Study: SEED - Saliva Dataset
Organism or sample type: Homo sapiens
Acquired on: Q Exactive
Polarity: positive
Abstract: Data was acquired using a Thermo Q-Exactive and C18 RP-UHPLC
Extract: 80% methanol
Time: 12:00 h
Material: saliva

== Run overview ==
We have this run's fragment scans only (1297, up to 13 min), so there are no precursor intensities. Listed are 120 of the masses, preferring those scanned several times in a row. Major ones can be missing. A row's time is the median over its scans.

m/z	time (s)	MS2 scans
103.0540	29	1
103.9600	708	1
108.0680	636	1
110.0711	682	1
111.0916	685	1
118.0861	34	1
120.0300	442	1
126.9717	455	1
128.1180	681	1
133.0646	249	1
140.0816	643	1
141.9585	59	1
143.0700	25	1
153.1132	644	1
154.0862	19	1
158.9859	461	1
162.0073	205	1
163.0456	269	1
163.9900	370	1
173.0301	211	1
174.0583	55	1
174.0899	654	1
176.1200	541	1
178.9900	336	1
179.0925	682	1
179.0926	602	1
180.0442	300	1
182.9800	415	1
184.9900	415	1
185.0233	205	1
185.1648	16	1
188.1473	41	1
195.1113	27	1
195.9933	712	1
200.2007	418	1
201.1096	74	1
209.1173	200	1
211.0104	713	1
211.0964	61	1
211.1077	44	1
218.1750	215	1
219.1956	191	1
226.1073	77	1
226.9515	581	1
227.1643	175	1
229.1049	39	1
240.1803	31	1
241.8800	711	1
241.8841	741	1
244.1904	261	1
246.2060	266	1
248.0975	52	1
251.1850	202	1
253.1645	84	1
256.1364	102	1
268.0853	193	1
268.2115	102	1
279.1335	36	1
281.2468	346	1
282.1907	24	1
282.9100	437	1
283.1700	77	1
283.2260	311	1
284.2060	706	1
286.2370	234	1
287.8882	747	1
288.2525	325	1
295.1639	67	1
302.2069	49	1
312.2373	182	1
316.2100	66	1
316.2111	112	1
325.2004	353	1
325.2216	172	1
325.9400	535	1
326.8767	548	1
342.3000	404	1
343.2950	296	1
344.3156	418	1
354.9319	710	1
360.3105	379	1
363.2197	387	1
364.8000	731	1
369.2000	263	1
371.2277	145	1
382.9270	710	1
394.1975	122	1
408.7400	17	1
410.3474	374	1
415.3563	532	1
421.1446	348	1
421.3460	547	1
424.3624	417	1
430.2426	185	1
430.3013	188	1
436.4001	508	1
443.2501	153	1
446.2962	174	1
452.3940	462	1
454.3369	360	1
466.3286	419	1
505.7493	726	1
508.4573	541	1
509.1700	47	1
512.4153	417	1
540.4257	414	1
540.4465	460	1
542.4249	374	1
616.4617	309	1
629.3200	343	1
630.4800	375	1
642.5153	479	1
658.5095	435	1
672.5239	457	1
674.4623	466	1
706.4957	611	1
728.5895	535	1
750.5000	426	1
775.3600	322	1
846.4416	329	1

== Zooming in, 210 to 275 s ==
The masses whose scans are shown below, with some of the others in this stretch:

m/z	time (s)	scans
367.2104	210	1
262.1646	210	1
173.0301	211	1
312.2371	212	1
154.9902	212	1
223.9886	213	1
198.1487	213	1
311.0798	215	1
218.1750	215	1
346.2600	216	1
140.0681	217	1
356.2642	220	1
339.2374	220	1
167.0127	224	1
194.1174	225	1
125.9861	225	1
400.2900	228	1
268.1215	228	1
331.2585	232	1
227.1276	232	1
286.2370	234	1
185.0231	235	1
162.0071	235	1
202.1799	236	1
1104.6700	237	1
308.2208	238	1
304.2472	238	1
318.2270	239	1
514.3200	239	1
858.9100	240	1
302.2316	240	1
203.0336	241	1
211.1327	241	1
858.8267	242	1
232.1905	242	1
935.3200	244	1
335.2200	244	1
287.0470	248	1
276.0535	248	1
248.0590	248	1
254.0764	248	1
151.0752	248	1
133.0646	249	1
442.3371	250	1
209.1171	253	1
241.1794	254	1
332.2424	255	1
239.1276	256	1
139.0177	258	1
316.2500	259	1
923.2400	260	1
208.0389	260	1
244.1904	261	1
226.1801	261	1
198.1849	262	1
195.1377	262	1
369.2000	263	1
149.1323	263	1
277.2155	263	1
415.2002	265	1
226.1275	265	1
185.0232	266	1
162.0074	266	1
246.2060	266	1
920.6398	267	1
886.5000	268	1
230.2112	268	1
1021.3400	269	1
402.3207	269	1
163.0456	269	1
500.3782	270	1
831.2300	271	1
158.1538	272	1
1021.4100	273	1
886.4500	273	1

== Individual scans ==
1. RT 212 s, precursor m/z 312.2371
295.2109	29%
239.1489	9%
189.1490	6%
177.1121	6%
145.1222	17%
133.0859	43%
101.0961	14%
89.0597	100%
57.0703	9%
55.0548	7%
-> Likely 2-[2-[2-[2-(2-butoxyethoxy)ethoxy]ethoxy]ethoxy]ethanol, CCCCOCCOCCOCCOCCOCCO (C14H30O6, [M+NH4]+). (p = 0.74). Class: Organooxygen compounds.
Possible structures for C14H30O6 [M+NH4]+ (probability):
- 2-[2-[2-[2-(2-butoxyethoxy)ethoxy]ethoxy]ethoxy]ethanol, CCCCOCCOCCOCCOCCOCCO, p=0.74
- other, p=0.26
Assigned peaks:
- m/z 295.2109 C14H31O6+ (NH3 lost)
- m/z 239.1489 C10H23O6+ (C4H11N lost)
- m/z 145.1222 C8H17O2+
- m/z 133.0859 C6H13O3+
- m/z 101.0961 C6H13O+
- m/z 89.0597 C4H9O2+
- m/z 57.0703 C4H9+
- m/z 55.0548 C4H7+

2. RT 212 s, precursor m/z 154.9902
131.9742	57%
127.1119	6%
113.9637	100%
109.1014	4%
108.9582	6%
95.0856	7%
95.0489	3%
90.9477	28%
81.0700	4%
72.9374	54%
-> Reads as inorganic or metal-containing ion. (p = 0.80)

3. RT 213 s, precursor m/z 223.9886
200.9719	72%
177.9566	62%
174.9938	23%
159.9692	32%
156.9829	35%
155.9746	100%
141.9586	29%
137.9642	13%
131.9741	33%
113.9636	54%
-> Reads as inorganic or metal-containing ion. (p = 0.80)

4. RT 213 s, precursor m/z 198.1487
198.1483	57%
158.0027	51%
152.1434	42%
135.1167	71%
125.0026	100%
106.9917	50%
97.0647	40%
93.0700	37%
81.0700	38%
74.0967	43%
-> Best ion formula, uncertain: C11H20NO2+. (p = 0.72).
Assigned peaks:
- m/z 198.1483 precursor
- m/z 152.1434 C10H18N+ (CH2O2 lost)
- m/z 135.1167 C10H15+ (CH5NO2 lost)
- m/z 97.0647 C6H9O+
- m/z 93.0700 C7H9+
- m/z 81.0700 C6H9+
- m/z 74.0967 C4H12N+

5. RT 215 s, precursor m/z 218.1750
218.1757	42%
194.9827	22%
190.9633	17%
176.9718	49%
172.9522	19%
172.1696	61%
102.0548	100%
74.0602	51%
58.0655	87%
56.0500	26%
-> Tentatively 2-amino-4-heptoxybutanoic acid, CCCCCCCOCCC(N)C(=O)O (C11H23NO3, [M+H]+). (p = 0.64). Class: Carboxylic acids and derivatives.
Possible structures for C11H23NO3 [M+H]+ (probability):
- 2-amino-4-heptoxybutanoic acid, CCCCCCCOCCC(N)C(=O)O, p=0.64
- other, p=0.36
Assigned peaks:
- m/z 218.1757 precursor
- m/z 172.1696 C10H22NO+ (CH2O2 lost)
- m/z 102.0548 C4H8NO2+
- m/z 74.0602 C3H8NO+
- m/z 58.0655 C3H8N+
- m/z 56.0500 C3H6N+

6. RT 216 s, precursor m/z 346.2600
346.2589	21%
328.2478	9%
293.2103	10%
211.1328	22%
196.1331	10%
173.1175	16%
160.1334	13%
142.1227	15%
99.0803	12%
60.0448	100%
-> Candidate ion formulas, none certain: C18H36NO5+, score 0.66. Top candidate: [M+H]+ of C18H35NO5. Under C18H36NO5+: assigned ions: 328.2478 C18H34NO4+, 293.2103 C18H29O3+, 173.1175 C9H17O3+, 160.1334 C8H18NO2+, 142.1227 C8H16NO+, 99.0803 C6H11O+, 60.0448 C2H6NO+.

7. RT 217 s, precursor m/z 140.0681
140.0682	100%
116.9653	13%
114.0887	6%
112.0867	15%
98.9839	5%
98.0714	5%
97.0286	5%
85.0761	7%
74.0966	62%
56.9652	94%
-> The ion is C5H11NNaO2+. Another ion of the same compound would help confirm this. Much of the strong signal is not assigned to this ion.

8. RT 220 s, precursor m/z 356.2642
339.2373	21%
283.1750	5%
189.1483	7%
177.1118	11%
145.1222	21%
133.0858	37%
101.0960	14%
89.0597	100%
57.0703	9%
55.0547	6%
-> Ion C16H38NO7+, likely [M+NH4]+ of C16H34O7; structure open. (p = 0.99). Class: Organooxygen compounds.
Possible structures for C16H34O7 [M+NH4]+ (probability):
- CCCCOCCOCCOCCOCCOCCOCCO, p=0.54
- CC(C)COCCOCCOCCOCCOCCOCCO, p=0.03
- other, p=0.43
Assigned peaks:
- m/z 339.2373 C16H35O7+ (NH3 lost)
- m/z 283.1750 C12H27O7+ (C4H11N lost)
- m/z 189.1483 C10H21O3+
- m/z 177.1118 C8H17O4+
- m/z 145.1222 C8H17O2+
- m/z 133.0858 C6H13O3+
- m/z 101.0960 C6H13O+
- m/z 89.0597 C4H9O2+
- m/z 57.0703 C4H9+
- m/z 55.0547 C4H7+

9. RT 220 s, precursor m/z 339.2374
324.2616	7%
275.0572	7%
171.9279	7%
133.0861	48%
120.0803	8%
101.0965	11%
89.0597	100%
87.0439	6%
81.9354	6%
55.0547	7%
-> Appears at about the same time as scan 8, and the two masses fit one molecule, C16H34O7, as [M+NH4]+ there and [M+H]+ here. So this ion is probably C16H35O7+.
Assigned peaks:
- m/z 133.0861 C6H13O3+
- m/z 101.0965 C6H13O+
- m/z 89.0597 C4H9O2+
- m/z 87.0439 C4H7O2+
- m/z 55.0547 C4H7+

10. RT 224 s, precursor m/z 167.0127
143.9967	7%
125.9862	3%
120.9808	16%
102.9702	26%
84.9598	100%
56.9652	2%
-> Reads as inorganic or metal-containing ion. (p = 0.80)

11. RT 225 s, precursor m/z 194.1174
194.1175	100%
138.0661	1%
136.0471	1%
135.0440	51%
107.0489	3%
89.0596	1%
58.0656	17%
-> Tentatively (4-carboxyphenyl)methyl-trimethylazanium, C[N+](C)(C)Cc1ccc(C(=O)O)cc1 (C11H16NO2, [M]+). (p = 0.58).
Possible structures for C11H16NO2 [M]+ (probability):
- (4-carboxyphenyl)methyl-trimethylazanium, C[N+](C)(C)Cc1ccc(C(=O)O)cc1, p=0.58
- (3-carboxyphenyl)methyl-trimethylazanium, C[N+](C)(C)Cc1cccc(C(=O)O)c1, p=0.06
- other, p=0.36
Assigned peaks:
- m/z 194.1175 precursor
- m/z 135.0440 C8H7O2+ (C3H9N lost)
- m/z 107.0489 C7H7O+ (C4H9NO lost)
- m/z 58.0656 C3H8N+

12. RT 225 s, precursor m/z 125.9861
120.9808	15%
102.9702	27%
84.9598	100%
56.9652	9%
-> Likely calcium adduct ion: CaC3H4NO2+. (p = 0.65)

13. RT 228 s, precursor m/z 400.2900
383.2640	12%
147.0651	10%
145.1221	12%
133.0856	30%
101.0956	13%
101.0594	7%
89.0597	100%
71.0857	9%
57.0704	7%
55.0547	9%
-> Likely CCCCOCCOCCOCCOCCOCCOCCOCCO (C18H38O8, [M+NH4]+). (p = 0.70). Class: Organooxygen compounds.
Possible structures for C18H38O8 [M+NH4]+ (probability):
- CCCCOCCOCCOCCOCCOCCOCCOCCO, p=0.70
- other, p=0.30
Assigned peaks:
- m/z 383.2640 C18H39O8+ (NH3 lost)
- m/z 147.0651 C6H11O4+
- m/z 145.1221 C8H17O2+
- m/z 133.0856 C6H13O3+
- m/z 101.0956 C6H13O+
- m/z 101.0594 C5H9O2+
- m/z 89.0597 C4H9O2+
- m/z 71.0857 C5H11+
- m/z 57.0704 C4H9+
- m/z 55.0547 C4H7+

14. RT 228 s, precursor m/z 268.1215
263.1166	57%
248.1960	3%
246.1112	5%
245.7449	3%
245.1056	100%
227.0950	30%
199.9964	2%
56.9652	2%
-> Reads as metal adduct ion. (p = 0.55)

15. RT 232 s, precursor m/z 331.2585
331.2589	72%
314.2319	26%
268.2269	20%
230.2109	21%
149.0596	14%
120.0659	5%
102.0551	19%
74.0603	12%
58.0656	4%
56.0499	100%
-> Ion C17H35N2O4+, likely [M+H]+ of C17H34N2O4; structure open. (p = 0.93).
Assigned peaks:
- m/z 331.2589 precursor
- m/z 314.2319 C17H32NO4+ (NH3 lost)
- m/z 268.2269 C16H30NO2+ (CH5NO2 lost)
- m/z 230.2109 C13H28NO2+
- m/z 149.0596 C9H9O2+
- m/z 120.0659 C4H10NO3+
- m/z 102.0551 C4H8NO2+
- m/z 74.0603 C3H8NO+
- m/z 58.0656 C3H8N+
- m/z 56.0499 C3H6N+

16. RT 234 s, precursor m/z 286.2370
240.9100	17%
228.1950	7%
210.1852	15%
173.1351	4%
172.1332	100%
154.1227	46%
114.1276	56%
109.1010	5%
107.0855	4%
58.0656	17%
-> The ion is C16H32NO3+. (p = 0.99).
Assigned peaks:
- m/z 228.1950 C13H26NO2+ (C3H6O lost)
- m/z 210.1852 C13H24NO+ (C3H8O2 lost)
- m/z 172.1332 C9H18NO2+
- m/z 154.1227 C9H16NO+
- m/z 114.1276 C7H16N+
- m/z 109.1010 C8H13+
- m/z 58.0656 C3H8N+

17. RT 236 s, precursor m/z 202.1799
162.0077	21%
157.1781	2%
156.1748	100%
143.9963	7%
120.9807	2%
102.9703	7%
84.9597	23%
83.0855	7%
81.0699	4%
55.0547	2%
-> Ion C11H24NO2+, likely [M+H]+ of C11H23NO2; structure open. (p = 0.99).
Possible structures for C11H23NO2 [M+H]+ (probability):
- 2-aminoundecanoic acid, CCCCCCCCCC(N)C(=O)O, p=0.45
- CC(C)CCCCCCC(N)C(=O)O (in silico), p=0.07
- other, p=0.48
Assigned peaks:
- m/z 156.1748 C10H22N+ (CH2O2 lost)
- m/z 83.0855 C6H11+
- m/z 81.0699 C6H9+

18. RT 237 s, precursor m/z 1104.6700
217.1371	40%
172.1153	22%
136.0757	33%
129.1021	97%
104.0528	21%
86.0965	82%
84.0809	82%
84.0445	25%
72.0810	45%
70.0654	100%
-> Low-mass fragments fit 136.0757 C8H10NO+, 129.1021 C6H13N2O+, 86.0965 C5H12N+, 84.0809 C5H10N+, 84.0445 C4H6NO+, 72.0810 C4H10N+, 70.0654 C4H8N+.

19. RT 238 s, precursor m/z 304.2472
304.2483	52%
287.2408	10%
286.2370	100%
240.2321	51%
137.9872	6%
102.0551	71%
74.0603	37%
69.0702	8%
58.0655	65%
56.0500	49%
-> Best ion formula, uncertain: C16H34NO4+. (p = 0.66).
Assigned peaks:
- m/z 304.2483 precursor
- m/z 286.2370 C16H32NO3+ (H2O lost)
- m/z 240.2321 C15H30NO+ (CH2O2 + H2O lost)
- m/z 102.0551 C4H8NO2+
- m/z 74.0603 C3H8NO+
- m/z 69.0702 C5H9+
- m/z 58.0655 C3H8N+
- m/z 56.0500 C3H6N+

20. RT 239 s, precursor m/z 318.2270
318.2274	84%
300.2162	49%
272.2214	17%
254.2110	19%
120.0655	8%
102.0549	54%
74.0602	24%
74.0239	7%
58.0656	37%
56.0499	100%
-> Ion C16H32NO5+, likely [M+H]+ of C16H31NO5; structure open. (p = 0.99). Class: Carboxylic acids and derivatives.
Assigned peaks:
- m/z 318.2274 precursor
- m/z 300.2162 C16H30NO4+ (H2O lost)
- m/z 272.2214 C15H30NO3+ (CH2O2 lost)
- m/z 254.2110 C15H28NO2+ (CH2O2 + H2O lost)
- m/z 120.0655 C4H10NO3+
- m/z 102.0549 C4H8NO2+
- m/z 74.0602 C3H8NO+
- m/z 74.0239 C2H4NO2+
- m/z 58.0656 C3H8N+
- m/z 56.0499 C3H6N+

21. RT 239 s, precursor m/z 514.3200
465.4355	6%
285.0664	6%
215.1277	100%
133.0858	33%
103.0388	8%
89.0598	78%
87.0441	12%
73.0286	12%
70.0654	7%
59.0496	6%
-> Ion C23H48NO11+, likely [M+NH4]+ of C23H44O11; structure open. (p = 0.95).
Assigned peaks:
- m/z 215.1277 C11H19O4+
- m/z 133.0858 C6H13O3+
- m/z 103.0388 C4H7O3+
- m/z 89.0598 C4H9O2+
- m/z 87.0441 C4H7O2+
- m/z 73.0286 C3H5O2+
- m/z 59.0496 C3H7O+

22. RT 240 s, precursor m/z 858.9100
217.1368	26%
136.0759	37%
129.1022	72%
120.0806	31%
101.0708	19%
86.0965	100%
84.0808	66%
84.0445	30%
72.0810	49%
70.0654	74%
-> Low-mass fragments fit 136.0759 C8H10NO+, 129.1022 C6H13N2O+, 120.0806 C8H10N+, 101.0708 C4H9N2O+, 86.0965 C5H12N+, 84.0808 C5H10N+, 84.0445 C4H6NO+, 72.0810 C4H10N+, 70.0654 C4H8N+.

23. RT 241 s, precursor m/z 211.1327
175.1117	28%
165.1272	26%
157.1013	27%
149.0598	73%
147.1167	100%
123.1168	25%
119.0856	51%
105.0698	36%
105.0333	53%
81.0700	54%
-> The ion is C12H19O3+. (p = 1.00).
Assigned peaks:
- m/z 175.1117 C12H15O+ (2 H2O lost)
- m/z 165.1272 C11H17O+ (CH2O2 lost)
- m/z 157.1013 C12H13+ (3 H2O lost)
- m/z 149.0598 C9H9O2+
- m/z 147.1167 C11H15+ (CH2O2 + H2O lost)
- m/z 123.1168 C9H15+ (C3H4O3 lost)
- m/z 119.0856 C9H11+ (C3H8O3 lost)
- m/z 105.0698 C8H9+
- m/z 105.0333 C7H5O+
- m/z 81.0700 C6H9+

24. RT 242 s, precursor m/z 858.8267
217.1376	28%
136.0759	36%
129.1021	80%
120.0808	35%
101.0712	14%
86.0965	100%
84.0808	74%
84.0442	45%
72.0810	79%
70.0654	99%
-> Low-mass fragments fit 136.0759 C8H10NO+, 129.1021 C6H13N2O+, 120.0808 C8H10N+, 101.0712 C4H9N2O+, 86.0965 C5H12N+, 84.0808 C5H10N+, 84.0442 C4H6NO+, 72.0810 C4H10N+, 70.0654 C4H8N+.

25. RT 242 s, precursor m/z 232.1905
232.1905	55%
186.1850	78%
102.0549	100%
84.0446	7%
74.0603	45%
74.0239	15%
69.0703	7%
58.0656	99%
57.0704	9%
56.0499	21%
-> Ion C12H26NO3+, likely [M+H]+ of C12H25NO3; structure open. (p = 1.00). Class: Carboxylic acids and derivatives.
Possible structures for C12H25NO3 [M+H]+ (probability):
- 2-amino-4-octoxybutanoic acid, CCCCCCCCOCCC(N)C(=O)O, p=0.41
- other, p=0.59
Assigned peaks:
- m/z 232.1905 precursor
- m/z 186.1850 C11H24NO+ (CH2O2 lost)
- m/z 102.0549 C4H8NO2+
- m/z 84.0446 C4H6NO+
- m/z 74.0603 C3H8NO+
- m/z 74.0239 C2H4NO2+
- m/z 69.0703 C5H9+
- m/z 58.0656 C3H8N+
- m/z 57.0704 C4H9+
- m/z 56.0499 C3H6N+

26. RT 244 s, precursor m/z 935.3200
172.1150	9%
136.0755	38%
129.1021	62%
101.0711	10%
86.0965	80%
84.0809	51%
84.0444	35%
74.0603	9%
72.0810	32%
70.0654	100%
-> Low-mass fragments fit 136.0755 C8H10NO+, 129.1021 C6H13N2O+, 101.0711 C4H9N2O+, 86.0965 C5H12N+, 84.0809 C5H10N+, 84.0444 C4H6NO+, 74.0603 C3H8NO+, 72.0810 C4H10N+, 70.0654 C4H8N+.

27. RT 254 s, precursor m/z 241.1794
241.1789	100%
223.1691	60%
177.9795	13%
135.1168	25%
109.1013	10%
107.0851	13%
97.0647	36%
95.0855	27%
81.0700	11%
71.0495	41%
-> The ion is C14H25O3+. (p = 0.99).
Assigned peaks:
- m/z 241.1789 precursor
- m/z 223.1691 C14H23O2+ (H2O lost)
- m/z 135.1168 C10H15+
- m/z 109.1013 C8H13+
- m/z 107.0851 C8H11+
- m/z 97.0647 C6H9O+
- m/z 95.0855 C7H11+
- m/z 81.0700 C6H9+
- m/z 71.0495 C4H7O+

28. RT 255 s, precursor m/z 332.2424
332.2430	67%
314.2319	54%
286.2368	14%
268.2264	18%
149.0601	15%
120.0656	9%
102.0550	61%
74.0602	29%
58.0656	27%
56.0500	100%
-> Ion C17H34NO5+, likely [M+H]+ of C17H33NO5; structure open. (p = 0.98).
Assigned peaks:
- m/z 332.2430 precursor
- m/z 314.2319 C17H32NO4+ (H2O lost)
- m/z 286.2368 C16H32NO3+ (CH2O2 lost)
- m/z 268.2264 C16H30NO2+ (CH2O2 + H2O lost)
- m/z 149.0601 C9H9O2+
- m/z 120.0656 C4H10NO3+
- m/z 102.0550 C4H8NO2+
- m/z 74.0602 C3H8NO+
- m/z 58.0656 C3H8N+
- m/z 56.0500 C3H6N+

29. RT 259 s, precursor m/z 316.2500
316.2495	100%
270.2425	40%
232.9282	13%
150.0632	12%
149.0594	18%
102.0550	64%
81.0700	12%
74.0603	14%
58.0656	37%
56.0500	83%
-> The ion is C17H34NO4+. (p = 1.00). Class: Carboxylic acids and derivatives.
Assigned peaks:
- m/z 316.2495 precursor
- m/z 270.2425 C16H32NO2+ (CH2O2 lost)
- m/z 149.0594 C9H9O2+
- m/z 102.0550 C4H8NO2+
- m/z 81.0700 C6H9+
- m/z 74.0603 C3H8NO+
- m/z 58.0656 C3H8N+
- m/z 56.0500 C3H6N+

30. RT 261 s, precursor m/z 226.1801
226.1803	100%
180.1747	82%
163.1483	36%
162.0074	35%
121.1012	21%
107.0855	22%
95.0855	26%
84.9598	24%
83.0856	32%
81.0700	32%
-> The ion is C13H24NO2+. (p = 1.00).
Assigned peaks:
- m/z 226.1803 precursor
- m/z 180.1747 C12H22N+ (CH2O2 lost)
- m/z 163.1483 C12H19+ (CH5NO2 lost)
- m/z 121.1012 C9H13+
- m/z 107.0855 C8H11+
- m/z 95.0855 C7H11+
- m/z 83.0856 C6H11+
- m/z 81.0700 C6H9+

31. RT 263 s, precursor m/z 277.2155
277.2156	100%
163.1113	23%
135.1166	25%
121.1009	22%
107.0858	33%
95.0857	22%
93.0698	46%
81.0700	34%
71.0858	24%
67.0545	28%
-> C18H30O3, seen as [M+H-H2O]+: FA 18:3;O. Class: fatty acid.
Assigned peaks:
- m/z 277.2156 precursor
- m/z 163.1113 C11H15O+
- m/z 135.1166 C10H15+
- m/z 121.1009 C9H13+
- m/z 107.0858 C8H11+
- m/z 95.0857 C7H11+
- m/z 93.0698 C7H9+
- m/z 81.0700 C6H9+
- m/z 71.0858 C5H11+
- m/z 67.0545 C5H7+

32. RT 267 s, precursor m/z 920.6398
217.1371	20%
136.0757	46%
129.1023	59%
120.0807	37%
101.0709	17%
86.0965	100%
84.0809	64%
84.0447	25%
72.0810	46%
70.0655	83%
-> Low-mass fragments fit 136.0757 C8H10NO+, 129.1023 C6H13N2O+, 120.0807 C8H10N+, 101.0709 C4H9N2O+, 86.0965 C5H12N+, 84.0809 C5H10N+, 84.0447 C4H6NO+, 72.0810 C4H10N+, 70.0655 C4H8N+.

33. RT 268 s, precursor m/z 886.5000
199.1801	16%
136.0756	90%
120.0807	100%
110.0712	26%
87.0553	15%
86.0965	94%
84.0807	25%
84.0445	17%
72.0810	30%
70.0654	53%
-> Low-mass fragments fit 136.0756 C8H10NO+, 120.0807 C8H10N+, 110.0712 C5H8N3+, 87.0553 C3H7N2O+, 86.0965 C5H12N+, 84.0807 C5H10N+, 84.0445 C4H6NO+, 72.0810 C4H10N+, 70.0654 C4H8N+.

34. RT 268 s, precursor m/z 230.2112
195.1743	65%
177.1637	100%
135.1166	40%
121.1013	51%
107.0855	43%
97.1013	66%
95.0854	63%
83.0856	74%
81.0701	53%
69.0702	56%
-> The ion is C13H28NO2+. (p = 0.99). Class: Fatty Acyls.
Assigned peaks:
- m/z 195.1743 C13H23O+ (H2O + NH3 lost)
- m/z 177.1637 C13H21+ (2 H2O + NH3 lost)
- m/z 135.1166 C10H15+
- m/z 121.1013 C9H13+
- m/z 107.0855 C8H11+
- m/z 97.1013 C7H13+
- m/z 95.0854 C7H11+
- m/z 83.0856 C6H11+
- m/z 81.0701 C6H9+
- m/z 69.0702 C5H9+

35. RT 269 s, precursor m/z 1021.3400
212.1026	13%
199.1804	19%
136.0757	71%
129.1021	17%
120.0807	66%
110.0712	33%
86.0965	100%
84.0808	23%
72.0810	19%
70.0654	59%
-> Low-mass fragments fit 136.0757 C8H10NO+, 129.1021 C6H13N2O+, 120.0807 C8H10N+, 110.0712 C5H8N3+, 86.0965 C5H12N+, 84.0808 C5H10N+, 72.0810 C4H10N+, 70.0654 C4H8N+.

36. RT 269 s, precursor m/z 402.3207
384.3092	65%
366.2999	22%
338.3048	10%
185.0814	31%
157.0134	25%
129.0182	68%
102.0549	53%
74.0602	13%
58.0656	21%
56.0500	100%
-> Ion C22H44NO5+, likely [M+H]+ of C22H43NO5; structure open. (p = 0.94). Class: Carboxylic acids and derivatives.
Assigned peaks:
- m/z 384.3092 C22H42NO4+ (H2O lost)
- m/z 366.2999 C22H40NO3+ (2 H2O lost)
- m/z 338.3048 C21H40NO2+ (CH2O2 + H2O lost)
- m/z 185.0814 C9H13O4+
- m/z 129.0182 C5H5O4+
- m/z 102.0549 C4H8NO2+
- m/z 74.0602 C3H8NO+
- m/z 58.0656 C3H8N+
- m/z 56.0500 C3H6N+

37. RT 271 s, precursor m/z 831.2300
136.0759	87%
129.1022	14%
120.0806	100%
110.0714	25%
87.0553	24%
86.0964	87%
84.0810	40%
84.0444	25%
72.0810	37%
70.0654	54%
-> Low-mass fragments fit 136.0759 C8H10NO+, 129.1022 C6H13N2O+, 120.0806 C8H10N+, 110.0714 C5H8N3+, 87.0553 C3H7N2O+, 86.0964 C5H12N+, 84.0810 C5H10N+, 84.0444 C4H6NO+, 72.0810 C4H10N+, 70.0654 C4H8N+.

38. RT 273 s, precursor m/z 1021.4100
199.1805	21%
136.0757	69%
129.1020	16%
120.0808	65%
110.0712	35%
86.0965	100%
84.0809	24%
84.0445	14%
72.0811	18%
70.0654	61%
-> Low-mass fragments fit 136.0757 C8H10NO+, 129.1020 C6H13N2O+, 120.0808 C8H10N+, 110.0712 C5H8N3+, 86.0965 C5H12N+, 84.0809 C5H10N+, 84.0445 C4H6NO+, 72.0811 C4H10N+, 70.0654 C4H8N+.

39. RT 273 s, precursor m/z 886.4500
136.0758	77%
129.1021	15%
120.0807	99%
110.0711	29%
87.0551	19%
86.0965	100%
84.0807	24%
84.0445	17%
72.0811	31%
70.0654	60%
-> Low-mass fragments fit 136.0758 C8H10NO+, 129.1021 C6H13N2O+, 120.0807 C8H10N+, 110.0711 C5H8N3+, 87.0551 C3H7N2O+, 86.0965 C5H12N+, 84.0807 C5H10N+, 84.0445 C4H6NO+, 72.0811 C4H10N+, 70.0654 C4H8N+.

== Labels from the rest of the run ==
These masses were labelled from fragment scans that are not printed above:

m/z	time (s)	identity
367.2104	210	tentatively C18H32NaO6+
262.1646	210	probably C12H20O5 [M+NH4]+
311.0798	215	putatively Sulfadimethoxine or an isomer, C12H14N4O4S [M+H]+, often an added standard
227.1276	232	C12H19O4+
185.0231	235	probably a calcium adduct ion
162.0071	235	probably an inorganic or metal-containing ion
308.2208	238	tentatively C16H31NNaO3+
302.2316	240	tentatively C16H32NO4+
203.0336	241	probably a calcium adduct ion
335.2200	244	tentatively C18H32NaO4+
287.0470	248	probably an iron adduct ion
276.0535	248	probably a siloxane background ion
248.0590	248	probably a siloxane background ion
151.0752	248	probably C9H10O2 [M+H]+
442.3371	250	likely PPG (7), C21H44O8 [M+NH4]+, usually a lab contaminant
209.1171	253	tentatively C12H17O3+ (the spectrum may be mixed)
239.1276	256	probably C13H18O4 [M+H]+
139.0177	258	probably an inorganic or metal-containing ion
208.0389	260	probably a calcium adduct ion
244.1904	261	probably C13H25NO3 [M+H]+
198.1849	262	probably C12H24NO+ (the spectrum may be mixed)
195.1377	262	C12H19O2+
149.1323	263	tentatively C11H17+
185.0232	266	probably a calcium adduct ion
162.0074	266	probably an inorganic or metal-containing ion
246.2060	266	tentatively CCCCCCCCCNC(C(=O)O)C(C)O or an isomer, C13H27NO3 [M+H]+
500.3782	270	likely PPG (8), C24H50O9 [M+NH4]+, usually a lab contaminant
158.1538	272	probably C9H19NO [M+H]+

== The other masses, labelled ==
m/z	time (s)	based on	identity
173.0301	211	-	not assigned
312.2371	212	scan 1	likely 2-[2-[2-[2-(2-butoxyethoxy)ethoxy]ethoxy]ethoxy]ethanol, C14H30O6 [M+NH4]+, usually a lab contaminant
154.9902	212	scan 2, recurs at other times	probably an inorganic or metal-containing ion (perhaps background, or a peak's tail)
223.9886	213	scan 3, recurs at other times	probably an inorganic or metal-containing ion (perhaps background, or a peak's tail)
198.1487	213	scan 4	tentatively C11H20NO2+
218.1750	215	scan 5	tentatively 2-amino-4-heptoxybutanoic acid, C11H23NO3 [M+H]+
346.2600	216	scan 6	not assigned
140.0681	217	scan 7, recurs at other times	probably C5H11NNaO2+ (the spectrum may be mixed) (perhaps background, or a peak's tail)
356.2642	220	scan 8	probably C16H34O7 [M+NH4]+, in a PEG-type series, so probably a contaminant
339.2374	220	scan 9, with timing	probably [M+H]+ of the molecule that gives 356.2642 (C16H34O7), in a PEG-type series, so probably a contaminant
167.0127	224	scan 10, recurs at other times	probably an inorganic or metal-containing ion (perhaps background, or a peak's tail)
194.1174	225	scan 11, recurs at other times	tentatively (4-carboxyphenyl)methyl-trimethylazanium, C11H16NO2 [M]+, usually a lab contaminant (perhaps background, or a peak's tail)
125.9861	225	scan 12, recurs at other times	probably a calcium adduct ion (perhaps background, or a peak's tail)
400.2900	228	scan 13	likely CCCCOCCOCCOCCOCCOCCOCCOCCO, C18H38O8 [M+NH4]+, usually a lab contaminant
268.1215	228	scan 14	probably a metal adduct ion
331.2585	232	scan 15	probably C17H34N2O4 [M+H]+
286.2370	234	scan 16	C16H32NO3+
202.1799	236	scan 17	probably C11H23NO2 [M+H]+
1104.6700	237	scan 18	not assigned
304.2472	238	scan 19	tentatively C16H34NO4+
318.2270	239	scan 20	probably C16H31NO5 [M+H]+
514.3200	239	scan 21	probably C23H44O11 [M+NH4]+
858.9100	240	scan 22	not assigned
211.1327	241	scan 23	C12H19O3+
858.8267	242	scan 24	not assigned
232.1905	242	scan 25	probably C12H25NO3 [M+H]+
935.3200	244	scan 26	not assigned
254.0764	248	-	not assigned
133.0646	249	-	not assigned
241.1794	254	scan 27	C14H25O3+
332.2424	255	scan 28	probably C17H33NO5 [M+H]+
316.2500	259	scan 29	C17H34NO4+
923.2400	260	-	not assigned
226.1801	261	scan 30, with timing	probably [M+H-H2O]+ of the molecule that gives 244.1904 (C13H25NO3)
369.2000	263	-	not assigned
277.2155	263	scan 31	putatively FA 18:3;O, C18H30O3 [M+H-H2O]+
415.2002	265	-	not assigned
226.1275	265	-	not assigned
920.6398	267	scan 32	not assigned
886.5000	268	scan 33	not assigned
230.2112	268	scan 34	C13H28NO2+
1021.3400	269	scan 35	not assigned
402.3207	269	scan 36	probably C22H43NO5 [M+H]+
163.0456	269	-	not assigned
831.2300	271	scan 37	not assigned
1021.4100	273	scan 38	not assigned
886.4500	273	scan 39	not assigned

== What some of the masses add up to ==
- At 220 s, 2 masses probably come from one molecule, C16H34O7, in a PEG-type series, so probably a contaminant: 356.2642 [M+NH4]+ and 339.2374 [M+H]+.
- At 261 s, 2 masses probably come from one molecule, C13H25NO3: 244.1904 [M+H]+ and 226.1801 [M+H-H2O]+.